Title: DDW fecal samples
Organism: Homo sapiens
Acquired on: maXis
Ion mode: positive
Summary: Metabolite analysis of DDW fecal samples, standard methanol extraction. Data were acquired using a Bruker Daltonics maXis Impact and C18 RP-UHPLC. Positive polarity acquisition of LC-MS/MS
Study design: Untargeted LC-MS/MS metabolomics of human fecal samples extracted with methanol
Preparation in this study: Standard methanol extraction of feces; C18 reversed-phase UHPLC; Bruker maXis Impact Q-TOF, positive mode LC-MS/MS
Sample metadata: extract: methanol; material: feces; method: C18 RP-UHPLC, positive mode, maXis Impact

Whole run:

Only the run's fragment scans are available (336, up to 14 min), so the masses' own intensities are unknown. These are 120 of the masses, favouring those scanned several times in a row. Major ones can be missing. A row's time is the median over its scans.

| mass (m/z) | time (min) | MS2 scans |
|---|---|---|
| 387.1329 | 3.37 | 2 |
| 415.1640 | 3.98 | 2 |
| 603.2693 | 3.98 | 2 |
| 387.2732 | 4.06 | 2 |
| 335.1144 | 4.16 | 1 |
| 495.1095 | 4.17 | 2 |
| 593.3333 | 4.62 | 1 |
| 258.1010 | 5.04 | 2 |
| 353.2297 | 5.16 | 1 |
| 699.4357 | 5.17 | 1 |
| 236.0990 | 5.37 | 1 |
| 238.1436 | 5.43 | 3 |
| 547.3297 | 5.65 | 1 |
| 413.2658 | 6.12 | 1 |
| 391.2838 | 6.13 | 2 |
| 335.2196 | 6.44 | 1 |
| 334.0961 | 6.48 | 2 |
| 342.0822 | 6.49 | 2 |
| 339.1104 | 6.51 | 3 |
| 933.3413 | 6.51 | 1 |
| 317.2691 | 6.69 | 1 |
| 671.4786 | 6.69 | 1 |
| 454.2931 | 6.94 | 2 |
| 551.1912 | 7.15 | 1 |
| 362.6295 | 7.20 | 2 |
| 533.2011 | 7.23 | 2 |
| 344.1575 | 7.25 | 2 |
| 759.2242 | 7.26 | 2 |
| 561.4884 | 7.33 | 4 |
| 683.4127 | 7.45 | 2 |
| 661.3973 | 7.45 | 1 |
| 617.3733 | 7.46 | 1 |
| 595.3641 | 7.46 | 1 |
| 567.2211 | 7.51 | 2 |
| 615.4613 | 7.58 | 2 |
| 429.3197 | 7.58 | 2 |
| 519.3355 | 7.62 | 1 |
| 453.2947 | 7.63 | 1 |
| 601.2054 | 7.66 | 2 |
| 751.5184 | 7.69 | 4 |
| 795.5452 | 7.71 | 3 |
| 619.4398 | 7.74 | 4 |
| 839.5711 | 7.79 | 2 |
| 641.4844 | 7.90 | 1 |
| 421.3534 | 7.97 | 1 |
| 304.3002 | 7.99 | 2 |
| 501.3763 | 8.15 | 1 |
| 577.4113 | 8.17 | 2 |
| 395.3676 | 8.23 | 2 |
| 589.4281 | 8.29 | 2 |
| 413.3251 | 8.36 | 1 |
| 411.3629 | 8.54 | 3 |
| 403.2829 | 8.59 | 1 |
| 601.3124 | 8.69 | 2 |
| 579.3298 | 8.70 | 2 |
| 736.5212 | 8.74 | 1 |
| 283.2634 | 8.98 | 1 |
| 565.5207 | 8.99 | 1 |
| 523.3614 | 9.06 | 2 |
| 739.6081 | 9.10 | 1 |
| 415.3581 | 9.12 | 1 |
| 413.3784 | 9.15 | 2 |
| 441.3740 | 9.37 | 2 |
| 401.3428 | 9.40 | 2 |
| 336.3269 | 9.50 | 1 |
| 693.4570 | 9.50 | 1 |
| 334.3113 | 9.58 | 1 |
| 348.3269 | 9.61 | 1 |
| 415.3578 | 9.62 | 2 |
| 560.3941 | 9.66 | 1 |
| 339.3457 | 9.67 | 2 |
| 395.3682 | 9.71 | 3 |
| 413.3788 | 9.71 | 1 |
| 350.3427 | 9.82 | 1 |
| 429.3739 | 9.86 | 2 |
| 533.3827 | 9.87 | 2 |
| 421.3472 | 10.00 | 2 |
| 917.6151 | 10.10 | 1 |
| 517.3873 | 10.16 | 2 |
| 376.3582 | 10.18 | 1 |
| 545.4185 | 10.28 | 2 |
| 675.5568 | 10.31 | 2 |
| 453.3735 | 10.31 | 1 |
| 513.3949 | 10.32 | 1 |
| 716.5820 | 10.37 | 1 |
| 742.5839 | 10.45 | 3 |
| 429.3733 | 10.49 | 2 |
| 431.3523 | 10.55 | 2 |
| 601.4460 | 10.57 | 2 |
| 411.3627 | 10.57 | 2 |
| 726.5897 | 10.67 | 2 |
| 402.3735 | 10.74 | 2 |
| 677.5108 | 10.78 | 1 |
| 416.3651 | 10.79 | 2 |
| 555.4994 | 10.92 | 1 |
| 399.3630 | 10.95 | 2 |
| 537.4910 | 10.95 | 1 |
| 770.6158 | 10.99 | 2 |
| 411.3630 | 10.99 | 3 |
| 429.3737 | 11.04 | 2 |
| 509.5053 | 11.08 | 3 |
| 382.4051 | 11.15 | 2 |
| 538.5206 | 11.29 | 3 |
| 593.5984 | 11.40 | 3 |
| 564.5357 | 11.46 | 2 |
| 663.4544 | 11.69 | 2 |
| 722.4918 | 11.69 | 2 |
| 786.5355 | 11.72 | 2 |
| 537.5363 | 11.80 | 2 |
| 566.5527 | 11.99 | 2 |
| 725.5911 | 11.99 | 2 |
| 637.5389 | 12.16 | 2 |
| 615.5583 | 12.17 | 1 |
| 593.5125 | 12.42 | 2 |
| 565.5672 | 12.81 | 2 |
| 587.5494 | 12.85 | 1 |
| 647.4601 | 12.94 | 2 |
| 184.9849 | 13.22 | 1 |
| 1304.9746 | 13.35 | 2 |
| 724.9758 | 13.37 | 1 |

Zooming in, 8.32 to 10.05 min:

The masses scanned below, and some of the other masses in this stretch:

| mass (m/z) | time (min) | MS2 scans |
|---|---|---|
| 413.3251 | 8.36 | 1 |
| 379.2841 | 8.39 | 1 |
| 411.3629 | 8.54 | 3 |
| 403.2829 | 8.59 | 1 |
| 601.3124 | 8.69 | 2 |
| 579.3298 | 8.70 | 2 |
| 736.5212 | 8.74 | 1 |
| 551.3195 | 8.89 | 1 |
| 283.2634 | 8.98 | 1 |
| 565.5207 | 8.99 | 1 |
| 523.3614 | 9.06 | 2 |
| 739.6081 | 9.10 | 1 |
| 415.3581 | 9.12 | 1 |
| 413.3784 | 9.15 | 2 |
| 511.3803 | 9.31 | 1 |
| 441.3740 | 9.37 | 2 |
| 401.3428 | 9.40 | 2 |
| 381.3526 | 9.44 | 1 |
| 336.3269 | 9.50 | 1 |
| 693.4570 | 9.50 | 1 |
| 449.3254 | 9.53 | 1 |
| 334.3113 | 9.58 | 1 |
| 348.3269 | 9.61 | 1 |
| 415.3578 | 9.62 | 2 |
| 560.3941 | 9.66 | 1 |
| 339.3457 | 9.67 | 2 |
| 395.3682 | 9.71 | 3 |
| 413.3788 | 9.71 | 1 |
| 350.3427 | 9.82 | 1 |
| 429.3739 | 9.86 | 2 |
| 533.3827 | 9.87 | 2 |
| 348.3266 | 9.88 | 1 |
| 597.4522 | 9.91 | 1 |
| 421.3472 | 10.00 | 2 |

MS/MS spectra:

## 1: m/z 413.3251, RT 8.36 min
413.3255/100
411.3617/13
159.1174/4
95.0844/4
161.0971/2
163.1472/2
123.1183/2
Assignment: Fragments with one fitting formula: 163.1472 C12H19+, 159.1174 C12H15+. No formula scored well. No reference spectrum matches.

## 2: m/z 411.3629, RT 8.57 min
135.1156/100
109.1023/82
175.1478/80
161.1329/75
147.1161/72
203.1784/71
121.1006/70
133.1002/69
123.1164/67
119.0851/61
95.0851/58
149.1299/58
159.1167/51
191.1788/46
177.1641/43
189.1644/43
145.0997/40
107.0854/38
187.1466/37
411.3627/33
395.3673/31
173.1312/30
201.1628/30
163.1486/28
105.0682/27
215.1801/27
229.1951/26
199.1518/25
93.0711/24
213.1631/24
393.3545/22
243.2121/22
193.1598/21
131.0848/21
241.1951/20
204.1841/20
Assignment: Ion C29H47O+, likely [M+H]+ of C29H46O; structure open. Confidence 0.81.
Peak formulas, by exact mass:
- 411.3627 = C29H47O+ precursor
- 241.1951 = C18H25+
- 229.1951 = C17H25+
- 215.1801 = C16H23+
- 213.1631 = C16H21+
- 203.1784 = C15H23+
- 201.1628 = C15H21+
- 191.1788 = C14H23+
- 189.1644 = C14H21+
- 187.1466 = C14H19+
- 177.1641 = C13H21+
- 175.1478 = C13H19+
- 173.1312 = C13H17+
- 163.1486 = C12H19+
- 161.1329 = C12H17+
- 159.1167 = C12H15+
- 147.1161 = C11H15+
- 135.1156 = C10H15+
- 133.1002 = C10H13+
- 131.0848 = C10H11+
- 123.1164 = C9H15+
- 121.1006 = C9H13+
- 119.0851 = C9H11+
- 107.0854 = C8H11+
- 95.0851 = C7H11+
Chance of each structure for C29H46O [M+H]+:
- CC1(C)CCC2CCC3(C)C(=CCC4C5(C)CCC(=O)C(C)(C)C5CCC43C)C2C1: 29%
- CC1CCC2(C)CCC3(C)C(=CCC4C5(C)CCC(=O)C(C)C5CCC43C)C2C1C: 3%
- not listed: 68%

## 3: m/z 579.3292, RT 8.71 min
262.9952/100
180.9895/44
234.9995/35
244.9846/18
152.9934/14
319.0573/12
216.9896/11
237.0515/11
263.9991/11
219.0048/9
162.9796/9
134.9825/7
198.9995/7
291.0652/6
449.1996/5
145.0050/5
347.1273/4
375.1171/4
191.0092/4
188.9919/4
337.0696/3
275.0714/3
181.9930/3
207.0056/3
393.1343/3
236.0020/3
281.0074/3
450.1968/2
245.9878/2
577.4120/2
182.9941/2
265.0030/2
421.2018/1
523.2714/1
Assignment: Tentative composition C28H52O10P+. Confidence 0.67.
Peak formulas, by exact mass:
- 244.9846 = C8H6O7P+
- 237.0515 = C8H14O6P+
- 234.9995 = C7H8O7P+
- 219.0048 = C7H8O6P+
- 216.9896 = C7H6O6P+
- 198.9995 = C4H8O7P+
- 180.9895 = C4H6O6P+
- 162.9796 = C4H4O5P+
- 152.9934 = C3H6O5P+
- 145.0050 = C5H6O3P+

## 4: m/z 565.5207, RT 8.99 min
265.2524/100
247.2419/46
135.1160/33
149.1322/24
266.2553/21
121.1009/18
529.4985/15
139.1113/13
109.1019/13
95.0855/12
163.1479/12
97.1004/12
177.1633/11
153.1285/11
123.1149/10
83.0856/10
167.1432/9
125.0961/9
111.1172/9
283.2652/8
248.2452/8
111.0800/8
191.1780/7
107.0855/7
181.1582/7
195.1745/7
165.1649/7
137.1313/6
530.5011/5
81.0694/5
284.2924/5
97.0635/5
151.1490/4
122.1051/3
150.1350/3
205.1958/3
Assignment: The ion is C36H69O4+. Confidence 1.00. Likely class: Fatty Acyls.
Peak formulas, by exact mass:
- 529.4985 = C36H65O2+ (2 H2O lost)
- 265.2524 = C18H33O+
- 247.2419 = C18H31+
- 195.1745 = C13H23O+
- 191.1780 = C14H23+
- 181.1582 = C12H21O+
- 177.1633 = C13H21+
- 167.1432 = C11H19O+
- 163.1479 = C12H19+
- 149.1322 = C11H17+
- 139.1113 = C9H15O+
- 137.1313 = C10H17+
- 135.1160 = C10H15+
- 125.0961 = C8H13O+
- 121.1009 = C9H13+
- 111.1172 = C8H15+
- 111.0800 = C7H11O+
- 109.1019 = C8H13+
- 107.0855 = C8H11+
- 97.1004 = C7H13+
- 97.0635 = C6H9O+
- 95.0855 = C7H11+
- 83.0856 = C6H11+
- 81.0694 = C6H9+

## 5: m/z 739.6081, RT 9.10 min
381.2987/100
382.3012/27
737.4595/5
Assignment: Tentative composition C42H84NaO8+. Confidence 0.50.

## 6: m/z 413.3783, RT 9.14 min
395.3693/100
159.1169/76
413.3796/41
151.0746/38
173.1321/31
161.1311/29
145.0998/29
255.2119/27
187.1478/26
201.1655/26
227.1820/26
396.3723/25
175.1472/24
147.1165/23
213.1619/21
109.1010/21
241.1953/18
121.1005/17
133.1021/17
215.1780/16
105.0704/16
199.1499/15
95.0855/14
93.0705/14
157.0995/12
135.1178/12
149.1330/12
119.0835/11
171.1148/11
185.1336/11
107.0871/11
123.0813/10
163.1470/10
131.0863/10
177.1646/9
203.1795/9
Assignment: The ion is C29H49O+. Confidence 0.99. Likely class: Steroids and steroid derivatives.
Peak formulas, by exact mass:
- 413.3796 = C29H49O+ precursor
- 255.2119 = C19H27+
- 241.1953 = C18H25+
- 215.1780 = C16H23+
- 213.1619 = C16H21+
- 203.1795 = C15H23+
- 187.1478 = C14H19+
- 177.1646 = C13H21+
- 175.1472 = C13H19+
- 173.1321 = C13H17+
- 163.1470 = C12H19+
- 161.1311 = C12H17+
- 159.1169 = C12H15+
- 149.1330 = C11H17+
- 147.1165 = C11H15+
- 145.0998 = C11H13+
- 131.0863 = C10H11+
- 121.1005 = C9H13+
- 109.1010 = C8H13+
- 105.0704 = C8H9+
- 95.0855 = C7H11+
- 93.0705 = C7H9+

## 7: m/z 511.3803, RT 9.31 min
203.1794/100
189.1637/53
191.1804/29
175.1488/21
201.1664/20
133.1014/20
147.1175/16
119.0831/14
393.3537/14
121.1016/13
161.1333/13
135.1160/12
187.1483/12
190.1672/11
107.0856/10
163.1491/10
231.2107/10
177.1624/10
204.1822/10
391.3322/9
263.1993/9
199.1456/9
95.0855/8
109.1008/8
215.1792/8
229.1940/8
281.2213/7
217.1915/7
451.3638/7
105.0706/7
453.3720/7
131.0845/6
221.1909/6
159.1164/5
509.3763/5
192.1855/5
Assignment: The ion is C33H51O4+. Confidence 1.00.
Peak formulas, by exact mass:
- 453.3720 = C31H49O2+ (C2H2O2 lost)
- 263.1993 = C17H27O2+
- 231.2107 = C17H27+
- 229.1940 = C17H25+
- 221.1909 = C15H25O+
- 215.1792 = C16H23+
- 203.1794 = C15H23+
- 189.1637 = C14H21+
- 187.1483 = C14H19+
- 177.1624 = C13H21+
- 175.1488 = C13H19+
- 159.1164 = C12H15+
- 147.1175 = C11H15+
- 135.1160 = C10H15+
- 133.1014 = C10H13+
- 131.0845 = C10H11+
- 121.1016 = C9H13+
- 109.1008 = C8H13+
- 107.0856 = C8H11+
- 105.0706 = C8H9+
- 95.0855 = C7H11+

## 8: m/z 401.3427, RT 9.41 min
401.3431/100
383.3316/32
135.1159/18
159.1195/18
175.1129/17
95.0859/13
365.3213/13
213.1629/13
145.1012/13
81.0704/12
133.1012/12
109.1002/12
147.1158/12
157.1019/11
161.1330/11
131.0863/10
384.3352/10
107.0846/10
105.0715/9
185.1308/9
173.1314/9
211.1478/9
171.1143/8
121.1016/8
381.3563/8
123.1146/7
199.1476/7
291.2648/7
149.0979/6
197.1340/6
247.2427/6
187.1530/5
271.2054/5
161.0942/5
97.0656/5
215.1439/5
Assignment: Ion C27H45O2+, likely [M+H]+ of C27H44O2; structure open. Confidence 0.93. Likely class: Steroids and steroid derivatives.
Peak formulas, by exact mass:
- 401.3431 = C27H45O2+ precursor
- 383.3316 = C27H43O+ (H2O lost)
- 365.3213 = C27H41+ (2 H2O lost)
- 271.2054 = C19H27O+
- 247.2427 = C18H31+
- 215.1439 = C15H19O+
- 213.1629 = C16H21+
- 211.1478 = C16H19+
- 199.1476 = C15H19+
- 173.1314 = C13H17+
- 161.1330 = C12H17+
- 157.1019 = C12H13+
- 147.1158 = C11H15+
- 145.1012 = C11H13+
- 135.1159 = C10H15+
- 133.1012 = C10H13+
- 131.0863 = C10H11+
- 121.1016 = C9H13+
- 109.1002 = C8H13+
- 107.0846 = C8H11+
- 97.0656 = C6H9O+
- 95.0859 = C7H11+
- 81.0704 = C6H9+

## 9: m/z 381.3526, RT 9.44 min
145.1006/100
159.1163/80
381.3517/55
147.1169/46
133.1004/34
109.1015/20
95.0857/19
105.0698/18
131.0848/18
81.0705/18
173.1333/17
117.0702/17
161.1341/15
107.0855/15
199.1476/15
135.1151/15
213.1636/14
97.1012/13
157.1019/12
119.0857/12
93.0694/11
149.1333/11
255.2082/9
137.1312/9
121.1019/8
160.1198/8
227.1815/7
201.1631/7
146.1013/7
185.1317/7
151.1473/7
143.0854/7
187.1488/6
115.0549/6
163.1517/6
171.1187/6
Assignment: The ion is C28H45+. Confidence 0.97. Likely class: Steroids and steroid derivatives.
Peak formulas, by exact mass:
- 381.3517 = C28H45+ precursor
- 213.1636 = C16H21+
- 201.1631 = C15H21+
- 199.1476 = C15H19+
- 187.1488 = C14H19+
- 185.1317 = C14H17+
- 159.1163 = C12H15+
- 157.1019 = C12H13+
- 151.1473 = C11H19+
- 147.1169 = C11H15+
- 145.1006 = C11H13+
- 143.0854 = C11H11+
- 137.1312 = C10H17+
- 133.1004 = C10H13+
- 131.0848 = C10H11+
- 121.1019 = C9H13+
- 119.0857 = C9H11+
- 117.0702 = C9H9+
- 115.0549 = C9H7+
- 109.1015 = C8H13+
- 107.0855 = C8H11+
- 105.0698 = C8H9+
- 97.1012 = C7H13+
- 95.0857 = C7H11+
- 93.0694 = C7H9+
- 81.0705 = C6H9+

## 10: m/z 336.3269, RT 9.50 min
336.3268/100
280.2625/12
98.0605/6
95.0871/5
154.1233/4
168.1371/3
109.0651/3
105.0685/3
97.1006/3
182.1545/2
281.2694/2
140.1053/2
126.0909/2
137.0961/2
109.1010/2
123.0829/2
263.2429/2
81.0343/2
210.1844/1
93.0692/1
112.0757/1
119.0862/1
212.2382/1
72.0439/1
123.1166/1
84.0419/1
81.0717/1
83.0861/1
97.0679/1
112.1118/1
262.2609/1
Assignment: Probably FA 18:2 amide of isobutylamine, C22H41NO, as [M+H]+. Confidence 0.88.
Peak formulas, by exact mass:
- 336.3268 = C22H42NO+ precursor
- 280.2625 = C18H34NO+ (C4H8 lost)
- 212.2382 = C14H30N+
- 210.1844 = C13H24NO+
- 182.1545 = C11H20NO+
- 168.1371 = C10H18NO+
- 154.1233 = C9H16NO+
- 137.0961 = C9H13O+
- 126.0909 = C7H12NO+
- 123.1166 = C9H15+
- 119.0862 = C9H11+
- 112.1118 = C7H14N+
- 112.0757 = C6H10NO+
- 109.1010 = C8H13+
- 109.0651 = C7H9O+
- 98.0605 = C5H8NO+
- 97.1006 = C7H13+
- 93.0692 = C7H9+
- 83.0861 = C6H11+
- 81.0343 = C5H5O+
- 72.0439 = C3H6NO+

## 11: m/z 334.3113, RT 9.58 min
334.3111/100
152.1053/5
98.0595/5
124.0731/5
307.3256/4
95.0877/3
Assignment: The ion is C22H40NO+.

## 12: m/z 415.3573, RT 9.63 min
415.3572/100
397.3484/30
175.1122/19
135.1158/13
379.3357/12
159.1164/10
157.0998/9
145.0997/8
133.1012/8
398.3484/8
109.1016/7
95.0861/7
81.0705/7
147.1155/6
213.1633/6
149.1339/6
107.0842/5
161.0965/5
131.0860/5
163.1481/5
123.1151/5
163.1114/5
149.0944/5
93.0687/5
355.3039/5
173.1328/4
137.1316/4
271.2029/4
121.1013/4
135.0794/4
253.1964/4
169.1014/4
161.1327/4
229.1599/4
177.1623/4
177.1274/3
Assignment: Ion C28H47O2+, likely [M+H]+ of C28H46O2; structure open. Confidence 0.82. Likely class: Steroids and steroid derivatives.
Peak formulas, by exact mass:
- 415.3572 = C28H47O2+ precursor
- 397.3484 = C28H45O+ (H2O lost)
- 379.3357 = C28H43+ (2 H2O lost)
- 213.1633 = C16H21+
- 177.1623 = C13H21+
- 177.1274 = C12H17O+
- 175.1122 = C12H15O+
- 173.1328 = C13H17+
- 169.1014 = C13H13+
- 163.1481 = C12H19+
- 163.1114 = C11H15O+
- 161.1327 = C12H17+
- 161.0965 = C11H13O+
- 159.1164 = C12H15+
- 157.0998 = C12H13+
- 147.1155 = C11H15+
- 137.1316 = C10H17+
- 135.1158 = C10H15+
- 135.0794 = C9H11O+
- 133.1012 = C10H13+
- 131.0860 = C10H11+
- 121.1013 = C9H13+
- 109.1016 = C8H13+
- 107.0842 = C8H11+
- 95.0861 = C7H11+
- 93.0687 = C7H9+
- 81.0705 = C6H9+
Chance of each structure for C28H46O2 [M+H]+:
- CC(C)C(C)CCC(C)C1CCC2C3C(C=O)=C4CC(O)CCC4(C)C3CCC12C: 17%
- 7-Ketocampesterol, CC(C)C(C)CCC(C)C1CCC2C3C(=O)C=C4CC(O)CCC4(C)C3CCC12C: 12%
- CCC(CCCC1CCC2C3C(=O)C=C4CC(O)CCC4(C)C3CCC12C)C(C)C: 3%
- not listed: 68%

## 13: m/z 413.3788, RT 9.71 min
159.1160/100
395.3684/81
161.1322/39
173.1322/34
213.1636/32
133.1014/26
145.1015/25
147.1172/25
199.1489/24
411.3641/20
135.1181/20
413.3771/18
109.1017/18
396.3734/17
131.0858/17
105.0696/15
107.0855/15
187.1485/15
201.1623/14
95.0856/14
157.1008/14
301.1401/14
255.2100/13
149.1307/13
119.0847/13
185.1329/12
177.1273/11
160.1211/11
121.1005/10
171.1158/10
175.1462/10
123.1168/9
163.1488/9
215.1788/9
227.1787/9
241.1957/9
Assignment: The ion is C29H49O+. Confidence 0.99. Likely class: Steroids and steroid derivatives.
Peak formulas, by exact mass:
- 413.3771 = C29H49O+ precursor
- 395.3684 = C29H47+ (H2O lost)
- 255.2100 = C19H27+
- 241.1957 = C18H25+
- 227.1787 = C17H23+
- 215.1788 = C16H23+
- 213.1636 = C16H21+
- 201.1623 = C15H21+
- 199.1489 = C15H19+
- 187.1485 = C14H19+
- 185.1329 = C14H17+
- 177.1273 = C12H17O+
- 173.1322 = C13H17+
- 171.1158 = C13H15+
- 163.1488 = C12H19+
- 161.1322 = C12H17+
- 159.1160 = C12H15+
- 157.1008 = C12H13+
- 147.1172 = C11H15+
- 145.1015 = C11H13+
- 133.1014 = C10H13+
- 131.0858 = C10H11+
- 123.1168 = C9H15+
- 121.1005 = C9H13+
- 119.0847 = C9H11+
- 109.1017 = C8H13+
- 107.0855 = C8H11+
- 105.0696 = C8H9+
- 95.0856 = C7H11+

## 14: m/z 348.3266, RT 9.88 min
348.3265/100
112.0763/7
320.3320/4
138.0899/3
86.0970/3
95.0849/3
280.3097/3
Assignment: The ion is C23H42NO+. Confidence 1.00.
Peak formulas, by exact mass:
- 348.3265 = C23H42NO+ precursor
- 320.3320 = C22H42N+ (CO lost)
- 138.0899 = C8H12NO+
- 112.0763 = C6H10NO+
- 95.0849 = C7H11+
- 86.0970 = C5H12N+

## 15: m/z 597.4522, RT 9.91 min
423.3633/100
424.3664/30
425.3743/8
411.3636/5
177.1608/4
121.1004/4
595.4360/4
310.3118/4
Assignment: Ion C38H61O5+, likely [M+H]+ of C38H60O5; structure open. Confidence 0.90. Likely class: Prenol lipids.
Peak formulas, by exact mass:
- 425.3743 = C30H49O+
- 423.3633 = C30H47O+
- 411.3636 = C29H47O+
- 121.1004 = C9H13+
Chance of each structure for C38H60O5 [M+H]+:
- C=C(C)C1CCC2(C=O)CCC3(C)C(CCC4C5(C)CCC(OC(=O)CC(C)(C)CC(=O)OC)C(C)(C)C5CCC43C)C12: 19%
- C=C(C)C1CCC2(CC=O)CCC3(C)C(CCC4C5(C)CCC(OC(=O)CC(C)(C)CC(=O)O)C(C)(C)C5CCC43C)C12: 3%
- not listed: 78%

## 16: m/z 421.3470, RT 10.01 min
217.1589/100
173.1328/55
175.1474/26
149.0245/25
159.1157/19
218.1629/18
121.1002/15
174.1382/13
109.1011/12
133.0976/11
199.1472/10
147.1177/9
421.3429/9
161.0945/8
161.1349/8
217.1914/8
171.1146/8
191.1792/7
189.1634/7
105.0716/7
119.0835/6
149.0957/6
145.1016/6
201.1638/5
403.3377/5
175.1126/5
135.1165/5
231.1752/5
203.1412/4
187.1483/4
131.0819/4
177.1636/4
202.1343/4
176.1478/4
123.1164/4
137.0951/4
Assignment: The ion is C30H45O+. Confidence 0.98.
Peak formulas, by exact mass:
- 421.3429 = C30H45O+ precursor
- 403.3377 = C30H43+ (H2O lost)
- 231.1752 = C16H23O+
- 217.1589 = C15H21O+
- 203.1412 = C14H19O+
- 201.1638 = C15H21+
- 199.1472 = C15H19+
- 191.1792 = C14H23+
- 189.1634 = C14H21+
- 187.1483 = C14H19+
- 175.1474 = C13H19+
- 173.1328 = C13H17+
- 159.1157 = C12H15+
- 149.0957 = C10H13O+
- 145.1016 = C11H13+
- 135.1165 = C10H15+
- 121.1002 = C9H13+
- 109.1011 = C8H13+

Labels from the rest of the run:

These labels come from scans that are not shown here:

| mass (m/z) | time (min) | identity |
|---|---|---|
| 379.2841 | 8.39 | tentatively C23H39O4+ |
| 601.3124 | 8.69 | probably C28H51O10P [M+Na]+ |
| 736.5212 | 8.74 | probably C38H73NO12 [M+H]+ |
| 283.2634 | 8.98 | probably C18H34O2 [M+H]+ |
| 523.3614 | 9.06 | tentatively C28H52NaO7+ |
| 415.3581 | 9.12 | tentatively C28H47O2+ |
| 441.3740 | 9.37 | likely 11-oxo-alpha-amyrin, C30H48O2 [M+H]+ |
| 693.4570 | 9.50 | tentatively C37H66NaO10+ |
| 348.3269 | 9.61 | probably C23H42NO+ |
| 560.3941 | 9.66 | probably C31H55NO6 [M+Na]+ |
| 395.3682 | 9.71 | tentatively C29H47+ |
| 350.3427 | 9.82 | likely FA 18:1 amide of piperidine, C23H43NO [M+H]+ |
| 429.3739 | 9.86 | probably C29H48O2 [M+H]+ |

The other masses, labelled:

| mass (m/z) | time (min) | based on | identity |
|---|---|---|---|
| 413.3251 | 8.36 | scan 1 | no label |
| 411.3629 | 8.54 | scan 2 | probably C29H46O [M+H]+ |
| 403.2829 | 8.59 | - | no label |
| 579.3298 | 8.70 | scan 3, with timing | probably [M+H]+ of the molecule that gives 601.3124 (C28H51O10P) |
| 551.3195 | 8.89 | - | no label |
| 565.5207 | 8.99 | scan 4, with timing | probably [2M+H]+ of the molecule that gives 283.2634 (C18H34O2) |
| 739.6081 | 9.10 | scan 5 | tentatively C42H84NaO8+ |
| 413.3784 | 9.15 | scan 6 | C29H49O+ |
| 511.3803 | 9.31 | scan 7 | C33H51O4+ |
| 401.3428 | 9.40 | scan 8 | probably C27H44O2 [M+H]+ |
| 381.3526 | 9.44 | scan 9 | C28H45+ |
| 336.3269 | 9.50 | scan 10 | likely FA 18:2 amide of isobutylamine, C22H41NO [M+H]+ |
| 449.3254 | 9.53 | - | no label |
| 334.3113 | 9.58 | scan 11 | probably C22H40NO+ |
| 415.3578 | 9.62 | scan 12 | probably C28H46O2 [M+H]+ |
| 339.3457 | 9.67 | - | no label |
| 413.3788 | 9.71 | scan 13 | C29H49O+ |
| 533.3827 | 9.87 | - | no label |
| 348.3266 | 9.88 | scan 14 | C23H42NO+ |
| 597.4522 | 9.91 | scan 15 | probably C38H60O5 [M+H]+ |
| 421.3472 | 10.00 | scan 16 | C30H45O+ |

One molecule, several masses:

- At 8.69 min, 2 masses probably come from one molecule, C28H51O10P: 601.3124 [M+Na]+ and 579.3298 [M+H]+.
- At 8.98 min, 2 masses probably come from one molecule, C18H34O2: 283.2634 [M+H]+ and 565.5207 [2M+H]+.